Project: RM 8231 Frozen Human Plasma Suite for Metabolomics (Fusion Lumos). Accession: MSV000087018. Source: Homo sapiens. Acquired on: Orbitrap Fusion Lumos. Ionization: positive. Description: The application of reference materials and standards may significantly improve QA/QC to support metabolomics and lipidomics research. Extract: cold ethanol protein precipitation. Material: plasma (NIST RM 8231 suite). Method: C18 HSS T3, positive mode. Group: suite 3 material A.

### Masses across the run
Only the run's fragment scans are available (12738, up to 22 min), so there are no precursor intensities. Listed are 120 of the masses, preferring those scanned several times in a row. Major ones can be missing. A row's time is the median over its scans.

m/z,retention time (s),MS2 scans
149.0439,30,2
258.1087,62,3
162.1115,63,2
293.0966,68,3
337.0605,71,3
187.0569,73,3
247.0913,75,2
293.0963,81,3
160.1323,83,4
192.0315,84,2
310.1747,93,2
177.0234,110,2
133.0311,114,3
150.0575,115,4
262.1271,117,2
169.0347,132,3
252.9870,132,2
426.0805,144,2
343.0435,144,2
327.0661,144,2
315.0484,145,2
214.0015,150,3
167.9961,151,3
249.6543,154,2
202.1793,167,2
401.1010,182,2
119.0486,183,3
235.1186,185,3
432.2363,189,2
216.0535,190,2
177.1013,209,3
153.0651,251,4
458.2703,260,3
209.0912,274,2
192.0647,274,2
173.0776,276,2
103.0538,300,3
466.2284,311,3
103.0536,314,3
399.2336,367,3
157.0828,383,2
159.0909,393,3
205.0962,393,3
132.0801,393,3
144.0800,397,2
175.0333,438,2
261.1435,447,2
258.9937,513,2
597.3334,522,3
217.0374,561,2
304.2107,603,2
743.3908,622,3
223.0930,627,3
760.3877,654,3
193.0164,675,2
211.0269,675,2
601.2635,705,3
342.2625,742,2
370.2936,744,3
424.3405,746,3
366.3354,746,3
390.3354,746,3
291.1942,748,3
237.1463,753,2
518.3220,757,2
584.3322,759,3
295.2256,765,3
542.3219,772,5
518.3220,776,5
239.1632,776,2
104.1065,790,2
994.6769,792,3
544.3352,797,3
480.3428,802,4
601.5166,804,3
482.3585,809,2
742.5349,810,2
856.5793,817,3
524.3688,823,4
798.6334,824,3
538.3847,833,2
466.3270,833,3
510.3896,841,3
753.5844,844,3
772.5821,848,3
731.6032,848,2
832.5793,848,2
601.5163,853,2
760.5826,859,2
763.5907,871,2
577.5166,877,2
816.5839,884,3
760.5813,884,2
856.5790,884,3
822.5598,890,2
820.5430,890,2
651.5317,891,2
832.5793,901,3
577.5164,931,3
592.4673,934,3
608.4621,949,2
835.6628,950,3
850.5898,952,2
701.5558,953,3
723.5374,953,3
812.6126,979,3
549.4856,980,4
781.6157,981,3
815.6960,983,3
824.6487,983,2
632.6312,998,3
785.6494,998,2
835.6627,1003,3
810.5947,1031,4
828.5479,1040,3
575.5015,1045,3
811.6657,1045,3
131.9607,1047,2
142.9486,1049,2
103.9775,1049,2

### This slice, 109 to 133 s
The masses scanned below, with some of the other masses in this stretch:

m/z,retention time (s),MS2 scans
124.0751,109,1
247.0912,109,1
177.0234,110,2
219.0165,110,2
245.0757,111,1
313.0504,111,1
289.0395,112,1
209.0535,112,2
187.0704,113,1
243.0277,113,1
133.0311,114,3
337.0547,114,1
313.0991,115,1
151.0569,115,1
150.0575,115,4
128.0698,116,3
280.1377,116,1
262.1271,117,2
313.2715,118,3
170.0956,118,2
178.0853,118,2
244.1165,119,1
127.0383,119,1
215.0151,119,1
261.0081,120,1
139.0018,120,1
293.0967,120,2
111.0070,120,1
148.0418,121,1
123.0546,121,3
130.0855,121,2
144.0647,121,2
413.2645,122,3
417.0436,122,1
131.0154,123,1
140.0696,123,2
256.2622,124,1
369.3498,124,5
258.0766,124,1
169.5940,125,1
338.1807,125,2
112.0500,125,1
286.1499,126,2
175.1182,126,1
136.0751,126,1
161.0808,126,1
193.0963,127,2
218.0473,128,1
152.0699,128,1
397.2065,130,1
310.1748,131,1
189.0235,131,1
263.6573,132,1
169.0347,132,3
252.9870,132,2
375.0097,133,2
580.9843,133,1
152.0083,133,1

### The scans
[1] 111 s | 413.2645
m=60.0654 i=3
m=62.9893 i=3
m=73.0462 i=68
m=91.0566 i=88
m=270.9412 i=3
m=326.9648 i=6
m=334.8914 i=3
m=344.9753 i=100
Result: Composition C24H38NaO4+; not identified further. This scan alone may not settle the call. Some main peaks are unassigned, so the spectrum may be mixed.

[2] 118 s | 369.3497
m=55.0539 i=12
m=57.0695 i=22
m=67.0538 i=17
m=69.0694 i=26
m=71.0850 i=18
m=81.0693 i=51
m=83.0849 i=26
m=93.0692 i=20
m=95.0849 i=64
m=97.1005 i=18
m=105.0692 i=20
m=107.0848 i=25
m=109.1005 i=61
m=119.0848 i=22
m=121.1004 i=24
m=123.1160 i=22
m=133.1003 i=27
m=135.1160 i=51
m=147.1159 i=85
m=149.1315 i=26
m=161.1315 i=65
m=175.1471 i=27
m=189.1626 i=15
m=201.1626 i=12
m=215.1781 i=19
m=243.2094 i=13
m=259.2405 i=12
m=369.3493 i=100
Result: Composition C27H45+; not identified further.
Peak assignments:
- 55.0539 C4H7+
- 57.0695 C4H9+
- 67.0538 C5H7+
- 69.0694 C5H9+
- 71.0850 C5H11+
- 81.0693 C6H9+
- 83.0849 C6H11+
- 93.0692 C7H9+
- 95.0849 C7H11+
- 97.1005 C7H13+
- 105.0692 C8H9+
- 107.0848 C8H11+
- 109.1005 C8H13+
- 119.0848 C9H11+
- 121.1004 C9H13+
- 123.1160 C9H15+
- 133.1003 C10H13+
- 135.1160 C10H15+
- 147.1159 C11H15+
- 149.1315 C11H17+
- 161.1315 C12H17+
- 175.1471 C13H19+
- 189.1626 C14H21+
- 201.1626 C15H21+
- 215.1781 C16H23+
- 243.2094 C18H27+
- 259.2405 C19H31+
- 369.3493 C27H45+ (precursor)

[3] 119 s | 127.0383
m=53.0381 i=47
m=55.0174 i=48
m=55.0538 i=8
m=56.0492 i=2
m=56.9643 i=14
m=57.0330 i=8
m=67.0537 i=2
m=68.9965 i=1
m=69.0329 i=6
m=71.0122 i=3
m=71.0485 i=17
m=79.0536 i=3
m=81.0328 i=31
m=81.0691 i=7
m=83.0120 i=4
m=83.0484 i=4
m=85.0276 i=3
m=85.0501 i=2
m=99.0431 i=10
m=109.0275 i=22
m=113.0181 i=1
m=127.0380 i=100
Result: Composition C6H7O3+; not identified further.
Peak assignments:
- 53.0381 C4H5+
- 55.0174 C3H3O+
- 55.0538 C4H7+
- 57.0330 C3H5O+
- 69.0329 C4H5O+
- 71.0122 C3H3O2+
- 71.0485 C4H7O+
- 81.0328 C5H5O+
- 83.0120 C4H3O2+
- 83.0484 C5H7O+
- 85.0276 C4H5O2+
- 99.0431 C5H7O2+
- 109.0275 C6H5O2+
- 127.0380 C6H7O3+ (precursor)

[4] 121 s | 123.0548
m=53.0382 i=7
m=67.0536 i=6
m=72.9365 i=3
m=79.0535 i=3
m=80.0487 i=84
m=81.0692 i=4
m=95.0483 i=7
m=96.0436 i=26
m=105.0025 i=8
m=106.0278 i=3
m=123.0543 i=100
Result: Formula C6H6N2O, ion [M+H]+. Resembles Nicotinamide (NC(=O)c1cccnc1) but not peak for peak; possibly an isomer. Alternative with the same formula: Isonicotinamide (NC(=O)c1ccncc1).
Peak assignments:
- 53.0382 C4H5+
- 80.0487 C5H6N+
- 96.0436 C5H6NO+
- 106.0278 C6H4NO+
- 123.0543 C6H7N2O+ (precursor)

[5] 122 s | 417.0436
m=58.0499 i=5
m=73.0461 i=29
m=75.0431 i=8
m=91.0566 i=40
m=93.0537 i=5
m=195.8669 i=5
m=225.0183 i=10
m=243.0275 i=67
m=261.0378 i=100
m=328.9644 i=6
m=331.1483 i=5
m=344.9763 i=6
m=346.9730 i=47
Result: Ion formula probably C19H13O11+.
Peak assignments:
- 243.0275 C13H7O5+
- 261.0378 C13H9O6+

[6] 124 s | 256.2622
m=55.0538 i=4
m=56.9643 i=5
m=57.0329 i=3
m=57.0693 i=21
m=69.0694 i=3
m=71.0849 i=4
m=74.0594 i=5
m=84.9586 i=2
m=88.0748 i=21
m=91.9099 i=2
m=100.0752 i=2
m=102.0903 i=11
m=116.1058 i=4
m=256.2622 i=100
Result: Level 3: C16H33NO | [M+H]+ | Palmitamide or isomer | C(CCCCC)CCCCCCCCCC(N)=O In shorthand, FA 16:0 amide. Chain, branch and double-bond positions are not determined.
Peak assignments:
- 55.0538 C4H7+
- 57.0693 C4H9+
- 69.0694 C5H9+
- 71.0849 C5H11+
- 74.0594 C3H8NO+
- 88.0748 C4H10NO+
- 100.0752 C5H10NO+
- 102.0903 C5H12NO+
- 116.1058 C6H14NO+
- 256.2622 C16H34NO+ (precursor)

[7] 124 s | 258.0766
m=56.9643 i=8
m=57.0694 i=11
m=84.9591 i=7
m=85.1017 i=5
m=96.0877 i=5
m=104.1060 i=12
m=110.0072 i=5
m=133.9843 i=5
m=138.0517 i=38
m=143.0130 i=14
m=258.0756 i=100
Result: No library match. No confident formula. Fragments with one fitting formula: 104.1060 C5H14NO+, 57.0694 C4H9+. Commonly read as 104.1060 (choline), though other structures fit.

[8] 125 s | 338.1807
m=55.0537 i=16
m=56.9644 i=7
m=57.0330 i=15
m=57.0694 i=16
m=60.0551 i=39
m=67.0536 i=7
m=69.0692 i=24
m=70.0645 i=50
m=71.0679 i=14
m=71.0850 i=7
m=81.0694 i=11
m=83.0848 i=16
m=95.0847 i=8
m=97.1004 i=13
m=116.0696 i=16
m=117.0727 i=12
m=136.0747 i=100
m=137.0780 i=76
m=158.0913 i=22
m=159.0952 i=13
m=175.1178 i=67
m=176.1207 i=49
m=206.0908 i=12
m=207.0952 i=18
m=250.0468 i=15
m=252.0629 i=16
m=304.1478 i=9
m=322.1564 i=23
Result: C15H24N5O4+; most likely C15H23N5O4 as [M+H]+. No structure assigned.
Possible structures for C15H23N5O4 [M+H]+ (probability):
- Kyotorphin, N=C(N)NCCCC(NC(=O)C(N)Cc1ccc(O)cc1)C(=O)O, p=46%
- Arginyltyrosine, N=C(N)NCCCC(N)C(=O)NC(Cc1ccc(O)cc1)C(=O)O, p=6%
- none of these, p=48%
Peak assignments:
- 55.0537 C4H7+
- 57.0330 C3H5O+
- 57.0694 C4H9+
- 67.0536 C5H7+
- 69.0692 C5H9+
- 70.0645 C4H8N+
- 71.0850 C5H11+
- 81.0694 C6H9+
- 83.0848 C6H11+
- 95.0847 C7H11+
- 97.1004 C7H13+
- 116.0696 C5H10NO2+
- 136.0747 C8H10NO+
- 158.0913 C6H12N3O2+
- 175.1178 C6H15N4O2+
- 206.0908 C10H12N3O2+

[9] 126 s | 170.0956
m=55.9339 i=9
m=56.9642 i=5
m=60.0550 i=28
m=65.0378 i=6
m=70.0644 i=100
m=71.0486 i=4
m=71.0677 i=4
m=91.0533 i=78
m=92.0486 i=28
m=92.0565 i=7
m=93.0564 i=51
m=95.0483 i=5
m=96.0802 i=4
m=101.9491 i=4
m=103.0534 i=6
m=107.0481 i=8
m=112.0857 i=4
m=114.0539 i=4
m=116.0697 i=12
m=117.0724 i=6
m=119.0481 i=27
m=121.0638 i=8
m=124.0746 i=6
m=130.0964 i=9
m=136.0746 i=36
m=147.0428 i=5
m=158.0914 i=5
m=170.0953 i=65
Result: Composition C12H12N+; not identified further.
Peak assignments:
- 65.0378 C5H5+
- 70.0644 C4H8N+
- 91.0533 C7H7+
- 92.0486 C6H6N+
- 93.0564 C6H7N+•
- 103.0534 C8H7+
- 170.0953 C12H12N+ (precursor)

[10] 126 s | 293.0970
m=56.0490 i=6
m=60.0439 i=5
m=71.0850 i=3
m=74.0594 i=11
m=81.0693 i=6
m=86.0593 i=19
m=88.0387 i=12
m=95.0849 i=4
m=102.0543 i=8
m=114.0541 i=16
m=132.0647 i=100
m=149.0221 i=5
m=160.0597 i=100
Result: Putatively EDTA (C10H16N2O8, [M+H]+): N(CCN(CC(=O)O)CC(=O)O)(CC(=O)O)CC(=O)O.
Peak assignments:
- 56.0490 C3H6N+
- 60.0439 C2H6NO+
- 74.0594 C3H8NO+
- 86.0593 C4H8NO+
- 88.0387 C3H6NO2+
- 102.0543 C4H8NO2+
- 114.0541 C5H8NO2+
- 132.0647 C5H10NO3+
- 160.0597 C6H10NO4+ (piece *CCN(CC(=O)O)CC(=O)O)

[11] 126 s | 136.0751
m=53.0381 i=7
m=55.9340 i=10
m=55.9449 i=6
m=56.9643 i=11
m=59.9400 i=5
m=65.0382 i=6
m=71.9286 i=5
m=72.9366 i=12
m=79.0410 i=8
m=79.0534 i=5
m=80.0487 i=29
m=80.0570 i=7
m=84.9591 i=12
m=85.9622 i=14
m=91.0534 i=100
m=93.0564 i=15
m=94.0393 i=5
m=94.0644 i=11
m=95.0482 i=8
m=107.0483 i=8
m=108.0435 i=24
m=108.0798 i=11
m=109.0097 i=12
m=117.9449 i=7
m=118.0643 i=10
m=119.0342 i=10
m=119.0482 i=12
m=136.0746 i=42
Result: Composition C8H10NO+; not identified further.
Peak assignments:
- 53.0381 C4H5+
- 65.0382 C5H5+
- 79.0534 C6H7+
- 80.0487 C5H6N+
- 91.0534 C7H7+
- 94.0644 C6H8N+
- 95.0482 C6H7O+
- 107.0483 C7H7O+
- 108.0435 C6H6NO+
- 108.0798 C7H10N+
- 118.0643 C8H8N+
- 119.0482 C8H7O+
- 136.0746 C8H10NO+ (precursor)

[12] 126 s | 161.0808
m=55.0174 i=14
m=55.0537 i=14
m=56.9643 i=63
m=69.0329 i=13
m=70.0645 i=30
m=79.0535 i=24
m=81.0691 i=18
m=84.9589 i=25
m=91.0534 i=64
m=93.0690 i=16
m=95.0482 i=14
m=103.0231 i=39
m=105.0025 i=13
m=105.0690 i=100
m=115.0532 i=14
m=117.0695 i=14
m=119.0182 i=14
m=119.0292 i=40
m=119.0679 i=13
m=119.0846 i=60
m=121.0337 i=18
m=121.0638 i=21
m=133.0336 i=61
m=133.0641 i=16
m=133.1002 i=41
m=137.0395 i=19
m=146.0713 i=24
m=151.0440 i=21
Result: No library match. No confident formula. Fragments with one fitting formula: 121.0638 C8H9O+, 119.0846 C9H11+, 115.0532 C9H7+, 105.0690 C8H9+, 95.0482 C6H7O+, 93.0690 C7H9+, 91.0534 C7H7+, 81.0691 C6H9+, 70.0645 C4H8N+, 69.0329 C4H5O+, 55.0537 C4H7+, 55.0174 C3H3O+. Commonly read as 91.0534 (benzyl or tropylium), 70.0645 (proline immonium), though other structures fit.

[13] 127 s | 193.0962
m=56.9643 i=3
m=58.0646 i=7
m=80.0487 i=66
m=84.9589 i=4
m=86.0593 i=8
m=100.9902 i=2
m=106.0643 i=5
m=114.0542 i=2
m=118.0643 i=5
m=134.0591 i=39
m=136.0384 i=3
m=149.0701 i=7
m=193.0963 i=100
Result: C10H12N2O2, seen as [M+H]+. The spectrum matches 3-Hydroxycotinine, c1cncc(C2CC(O)C(=O)N2C)c1 (MSI level 2).
Peak assignments:
- 58.0646 C3H8N+
- 80.0487 C5H6N+ (piece *c1cccnc1)
- 86.0593 C4H8NO+
- 106.0643 C7H8N+
- 114.0542 C5H8NO2+ (piece *C1CC(O)C(=O)N1C)
- 118.0643 C8H8N+
- 134.0591 C8H8NO+
- 136.0384 C7H6NO2+
- 149.0701 C8H9N2O+
- 193.0963 C10H13N2O2+ (precursor)

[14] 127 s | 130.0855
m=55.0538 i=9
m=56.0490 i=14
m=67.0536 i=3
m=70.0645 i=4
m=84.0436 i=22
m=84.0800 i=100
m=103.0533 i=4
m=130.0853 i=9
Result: Composition C6H12NO2+; not identified further.
Peak assignments:
- 55.0538 C4H7+
- 56.0490 C3H6N+
- 84.0436 C4H6NO+
- 84.0800 C5H10N+
- 130.0853 C6H12NO2+ (precursor)

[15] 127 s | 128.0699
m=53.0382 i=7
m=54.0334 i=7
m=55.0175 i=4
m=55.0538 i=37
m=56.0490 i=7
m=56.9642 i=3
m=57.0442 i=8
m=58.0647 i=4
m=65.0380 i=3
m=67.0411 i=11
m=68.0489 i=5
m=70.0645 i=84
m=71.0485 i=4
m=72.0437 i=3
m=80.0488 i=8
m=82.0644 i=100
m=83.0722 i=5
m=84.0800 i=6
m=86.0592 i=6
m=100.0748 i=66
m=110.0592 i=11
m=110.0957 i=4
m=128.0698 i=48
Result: Composition C6H10NO2+; not identified further.
Peak assignments:
- 53.0382 C4H5+
- 54.0334 C3H4N+
- 55.0538 C4H7+
- 56.0490 C3H6N+
- 58.0647 C3H8N+
- 68.0489 C4H6N+
- 70.0645 C4H8N+
- 80.0488 C5H6N+
- 82.0644 C5H8N+
- 84.0800 C5H10N+
- 86.0592 C4H8NO+
- 100.0748 C5H10NO+
- 110.0592 C6H8NO+
- 128.0698 C6H10NO2+ (precursor)

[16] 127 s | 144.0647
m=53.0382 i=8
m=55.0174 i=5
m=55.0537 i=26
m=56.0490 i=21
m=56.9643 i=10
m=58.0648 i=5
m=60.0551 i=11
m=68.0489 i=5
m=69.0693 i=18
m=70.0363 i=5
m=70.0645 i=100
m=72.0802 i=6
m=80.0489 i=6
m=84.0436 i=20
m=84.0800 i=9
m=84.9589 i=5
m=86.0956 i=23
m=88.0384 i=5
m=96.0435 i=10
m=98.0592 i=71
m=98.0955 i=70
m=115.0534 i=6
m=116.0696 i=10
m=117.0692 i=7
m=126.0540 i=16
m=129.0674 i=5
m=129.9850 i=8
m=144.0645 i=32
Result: Composition C6H10NO3+; not identified further.
Peak assignments:
- 53.0382 C4H5+
- 55.0174 C3H3O+
- 55.0537 C4H7+
- 56.0490 C3H6N+
- 58.0648 C3H8N+
- 68.0489 C4H6N+
- 69.0693 C5H9+
- 70.0645 C4H8N+
- 72.0802 C4H10N+
- 80.0489 C5H6N+
- 84.0436 C4H6NO+
- 88.0384 C3H6NO2+
- 96.0435 C5H6NO+
- 98.0592 C5H8NO+
- 116.0696 C5H10NO2+
- 126.0540 C6H8NO2+
- 144.0645 C6H10NO3+ (precursor)

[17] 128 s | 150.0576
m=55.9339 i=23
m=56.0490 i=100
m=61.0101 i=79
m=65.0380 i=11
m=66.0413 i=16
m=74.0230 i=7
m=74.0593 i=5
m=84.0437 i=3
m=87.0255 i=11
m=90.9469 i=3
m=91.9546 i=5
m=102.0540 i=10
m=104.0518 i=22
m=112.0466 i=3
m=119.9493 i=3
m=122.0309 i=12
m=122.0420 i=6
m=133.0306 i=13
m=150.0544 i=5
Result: Level 3: C5H11NO2S | [M+H]+ | Methionine or isomer | CSCCC(N)C(=O)O.
Peak assignments:
- 56.0490 C3H6N+
- 61.0101 C2H5S+
- 74.0230 C2H4NO2+
- 74.0593 C3H8NO+
- 84.0437 C4H6NO+
- 87.0255 C4H7S+
- 102.0540 C4H8NO2+
- 104.0518 C4H10NS+
- 133.0306 C5H9O2S+

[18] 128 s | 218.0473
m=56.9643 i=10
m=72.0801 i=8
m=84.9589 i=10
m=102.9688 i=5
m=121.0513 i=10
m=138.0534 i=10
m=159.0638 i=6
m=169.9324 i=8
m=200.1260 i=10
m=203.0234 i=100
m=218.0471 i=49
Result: C8H12NO4S+; most likely C8H11NO4S as [M+H]+. No structure assigned. This scan alone may not settle the call.
Possible structures for C8H11NO4S [M+H]+ (probability):
- 4-amino-5-methoxy-2-methylbenzenesulfonic acid, COc1cc(S(=O)(=O)O)c(C)cc1N, p=25%
- 4-methoxy-3-(methylamino)benzenesulfonic acid, CNc1cc(S(=O)(=O)O)ccc1OC, p=7%
- none of these, p=68%
Peak assignments:
- 72.0801 C4H10N+
- 138.0534 C7H8NO2+
- 159.0638 C7H11O4+
- 203.0234 C7H9NO4S+•
- 218.0471 C8H12NO4S+ (precursor)

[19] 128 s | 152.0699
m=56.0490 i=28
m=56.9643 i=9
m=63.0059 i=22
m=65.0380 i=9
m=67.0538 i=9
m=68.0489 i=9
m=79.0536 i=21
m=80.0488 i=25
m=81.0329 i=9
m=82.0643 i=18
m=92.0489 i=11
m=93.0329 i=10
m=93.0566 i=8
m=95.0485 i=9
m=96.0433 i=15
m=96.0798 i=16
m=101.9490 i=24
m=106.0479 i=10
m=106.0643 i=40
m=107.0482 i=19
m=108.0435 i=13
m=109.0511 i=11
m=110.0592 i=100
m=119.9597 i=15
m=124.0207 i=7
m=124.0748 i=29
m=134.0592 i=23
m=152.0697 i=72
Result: Composition C8H10NO2+; not identified further.
Peak assignments:
- 56.0490 C3H6N+
- 65.0380 C5H5+
- 67.0538 C5H7+
- 68.0489 C4H6N+
- 79.0536 C6H7+
- 80.0488 C5H6N+
- 81.0329 C5H5O+
- 82.0643 C5H8N+
- 92.0489 C6H6N+
- 93.0329 C6H5O+
- 95.0485 C6H7O+
- 96.0433 C5H6NO+
- 96.0798 C6H10N+
- 106.0643 C7H8N+
- 107.0482 C7H7O+
- 108.0435 C6H6NO+
- 109.0511 C6H7NO+•
- 110.0592 C6H8NO+
- 124.0748 C7H10NO+
- 134.0592 C8H8NO+
- 152.0697 C8H10NO2+ (precursor)

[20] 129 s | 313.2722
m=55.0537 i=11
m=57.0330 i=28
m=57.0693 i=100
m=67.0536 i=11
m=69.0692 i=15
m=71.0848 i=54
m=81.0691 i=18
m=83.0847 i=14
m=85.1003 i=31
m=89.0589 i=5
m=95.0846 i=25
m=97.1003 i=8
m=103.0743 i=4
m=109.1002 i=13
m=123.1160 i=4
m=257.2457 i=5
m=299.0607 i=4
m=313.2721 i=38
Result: [M+H-H2O]+ of MG 16:0, C19H38O4.
Peak assignments:
- 55.0537 C4H7+
- 57.0330 C3H5O+
- 57.0693 C4H9+
- 67.0536 C5H7+
- 69.0692 C5H9+
- 71.0848 C5H11+
- 81.0691 C6H9+
- 83.0847 C6H11+
- 85.1003 C6H13+
- 95.0846 C7H11+
- 97.1003 C7H13+
- 103.0743 C5H11O2+
- 109.1002 C8H13+
- 123.1160 C9H15+
- 257.2457 C16H33O2+
- 313.2721 C19H37O3+ (precursor)

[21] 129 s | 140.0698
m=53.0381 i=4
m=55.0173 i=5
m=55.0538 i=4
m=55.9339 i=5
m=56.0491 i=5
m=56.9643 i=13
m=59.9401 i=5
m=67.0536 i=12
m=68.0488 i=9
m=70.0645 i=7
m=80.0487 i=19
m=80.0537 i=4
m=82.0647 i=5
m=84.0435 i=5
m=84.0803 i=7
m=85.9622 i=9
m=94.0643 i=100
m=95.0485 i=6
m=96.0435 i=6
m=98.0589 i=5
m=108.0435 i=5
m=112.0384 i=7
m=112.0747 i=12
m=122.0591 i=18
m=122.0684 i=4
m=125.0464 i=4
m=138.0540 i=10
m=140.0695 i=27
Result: Composition C7H10NO2+; not identified further.
Possible structures (probability):
- deferiprone, Cc1c(O)c(=O)ccn1C as [M+H]+, p=7%
- 5-(hydroxymethyl)-1-methylpyrrole-2-carbaldehyde, Cn1c(C=O)ccc1CO as [M+H]+, p=6%
- 1,4-dimethylpyridin-1-ium-2,3-diol, Cc1cc[n+](C)c(O)c1O as [M+H]+, p=3%
- none of these, p=84%
Peak assignments:
- 53.0381 C4H5+
- 55.0173 C3H3O+
- 56.0491 C3H6N+
- 67.0536 C5H7+
- 68.0488 C4H6N+
- 70.0645 C4H8N+
- 80.0487 C5H6N+
- 82.0647 C5H8N+
- 84.0435 C4H6NO+
- 84.0803 C5H10N+
- 94.0643 C6H8N+
- 95.0485 C6H7O+
- 96.0435 C5H6NO+
- 98.0589 C5H8NO+
- 108.0435 C6H6NO+
- 112.0384 C5H6NO2+
- 112.0747 C6H10NO+
- 122.0591 C7H8NO+
- 140.0695 C7H10NO2+ (precursor)

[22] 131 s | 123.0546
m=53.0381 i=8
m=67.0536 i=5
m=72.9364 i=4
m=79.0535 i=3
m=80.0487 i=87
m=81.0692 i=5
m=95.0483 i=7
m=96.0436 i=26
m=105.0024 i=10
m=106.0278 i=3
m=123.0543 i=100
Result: [M+H]+ of C6H6N2O. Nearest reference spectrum Nicotinamide, NC(=O)c1cccnc1; the fit is partial, so an isomer is as likely. Ambiguous: Isonicotinamide (NC(=O)c1ccncc1) fits too.
Peak assignments:
- 53.0381 C4H5+
- 80.0487 C5H6N+
- 96.0436 C5H6NO+
- 106.0278 C6H4NO+
- 123.0543 C6H7N2O+ (precursor)

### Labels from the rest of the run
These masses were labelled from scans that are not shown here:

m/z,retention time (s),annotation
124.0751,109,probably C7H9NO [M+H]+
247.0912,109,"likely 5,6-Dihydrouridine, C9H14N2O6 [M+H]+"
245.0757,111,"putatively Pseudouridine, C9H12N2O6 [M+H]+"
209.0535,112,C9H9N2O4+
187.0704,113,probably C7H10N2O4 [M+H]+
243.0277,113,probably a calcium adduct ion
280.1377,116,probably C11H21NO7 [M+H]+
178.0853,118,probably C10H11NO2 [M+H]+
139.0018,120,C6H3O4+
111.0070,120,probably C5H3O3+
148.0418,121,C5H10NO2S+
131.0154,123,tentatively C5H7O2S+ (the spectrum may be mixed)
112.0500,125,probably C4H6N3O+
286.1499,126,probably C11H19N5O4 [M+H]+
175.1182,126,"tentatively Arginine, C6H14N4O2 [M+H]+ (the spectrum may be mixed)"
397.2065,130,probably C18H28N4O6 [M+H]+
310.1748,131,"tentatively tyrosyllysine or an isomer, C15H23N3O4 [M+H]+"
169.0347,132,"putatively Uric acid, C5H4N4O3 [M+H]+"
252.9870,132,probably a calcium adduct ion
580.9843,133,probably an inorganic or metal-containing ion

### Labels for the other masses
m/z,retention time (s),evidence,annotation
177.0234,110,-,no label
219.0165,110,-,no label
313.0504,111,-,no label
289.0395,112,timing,probably [M+2Na-H]+ of the molecule that gives 245.0757 (putatively Pseudouridine)
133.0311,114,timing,probably [M+H-NH3]+ of the molecule that gives 150.0575 (tentatively Methionine or an isomer)
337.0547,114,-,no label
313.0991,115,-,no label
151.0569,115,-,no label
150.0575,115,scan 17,"tentatively Methionine or an isomer, C5H11NO2S [M+H]+"
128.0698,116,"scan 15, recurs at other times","C6H10NO2+ (perhaps background, or a peak's tail)"
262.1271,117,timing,probably [M+H-H2O]+ of the molecule that gives 280.1377 (C11H21NO7)
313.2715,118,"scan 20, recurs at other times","MG 16:0, C19H38O4 [M+H-H2O]+ (perhaps background, or a peak's tail)"
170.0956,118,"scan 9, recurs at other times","C12H12N+ (perhaps background, or a peak's tail)"
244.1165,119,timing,probably [M+H-2H2O]+ of the molecule that gives 280.1377 (C11H21NO7)
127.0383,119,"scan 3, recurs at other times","C6H7O3+ (perhaps background, or a peak's tail)"
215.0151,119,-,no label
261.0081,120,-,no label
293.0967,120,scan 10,"putatively EDTA, C10H16N2O8 [M+H]+, usually a lab contaminant"
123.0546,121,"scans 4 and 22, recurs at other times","tentatively Nicotinamide or an isomer, C6H6N2O [M+H]+ (perhaps background, or a peak's tail)"
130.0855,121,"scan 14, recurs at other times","C6H12NO2+ (perhaps background, or a peak's tail)"
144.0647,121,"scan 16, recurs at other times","C6H10NO3+ (perhaps background, or a peak's tail)"
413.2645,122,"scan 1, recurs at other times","probably C24H38NaO4+ (the spectrum may be mixed) (perhaps background, or a peak's tail)"
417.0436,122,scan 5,tentatively C19H13O11+
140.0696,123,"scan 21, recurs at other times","C7H10NO2+ (perhaps background, or a peak's tail)"
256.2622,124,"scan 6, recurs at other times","tentatively Palmitamide or an isomer, C16H33NO [M+H]+, usually a lab contaminant (perhaps background, or a peak's tail)"
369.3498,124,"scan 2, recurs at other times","C27H45+ (perhaps background, or a peak's tail)"
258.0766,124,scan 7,no label
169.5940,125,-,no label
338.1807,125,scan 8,probably C15H23N5O4 [M+H]+
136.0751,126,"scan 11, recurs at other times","C8H10NO+ (perhaps background, or a peak's tail)"
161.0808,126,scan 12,no label
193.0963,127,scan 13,"putatively 3-Hydroxycotinine, C10H12N2O2 [M+H]+"
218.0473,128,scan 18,probably C8H11NO4S [M+H]+
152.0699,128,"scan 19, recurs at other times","C8H10NO2+ (perhaps background, or a peak's tail)"
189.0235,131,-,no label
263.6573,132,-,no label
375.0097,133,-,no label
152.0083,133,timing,probably [M+H-NH3]+ of the molecule that gives 169.0347 (putatively Uric acid)

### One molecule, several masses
- At 111 s, 2 masses probably come from one molecule, putatively Pseudouridine (C9H12N2O6): 245.0757 [M+H]+ and 289.0395 [M+2Na-H]+.
- At 115 s, 2 masses probably come from one molecule, tentatively Methionine or an isomer (C5H11NO2S): 150.0575 [M+H]+ and 133.0311 [M+H-NH3]+.
- At 116 s, 3 masses probably come from one molecule, C11H21NO7: 280.1377 [M+H]+, 262.1271 [M+H-H2O]+ and 244.1165 [M+H-2H2O]+.
- At 132 s, 2 masses probably come from one molecule, putatively Uric acid (C5H4N4O3): 169.0347 [M+H]+ and 152.0083 [M+H-NH3]+.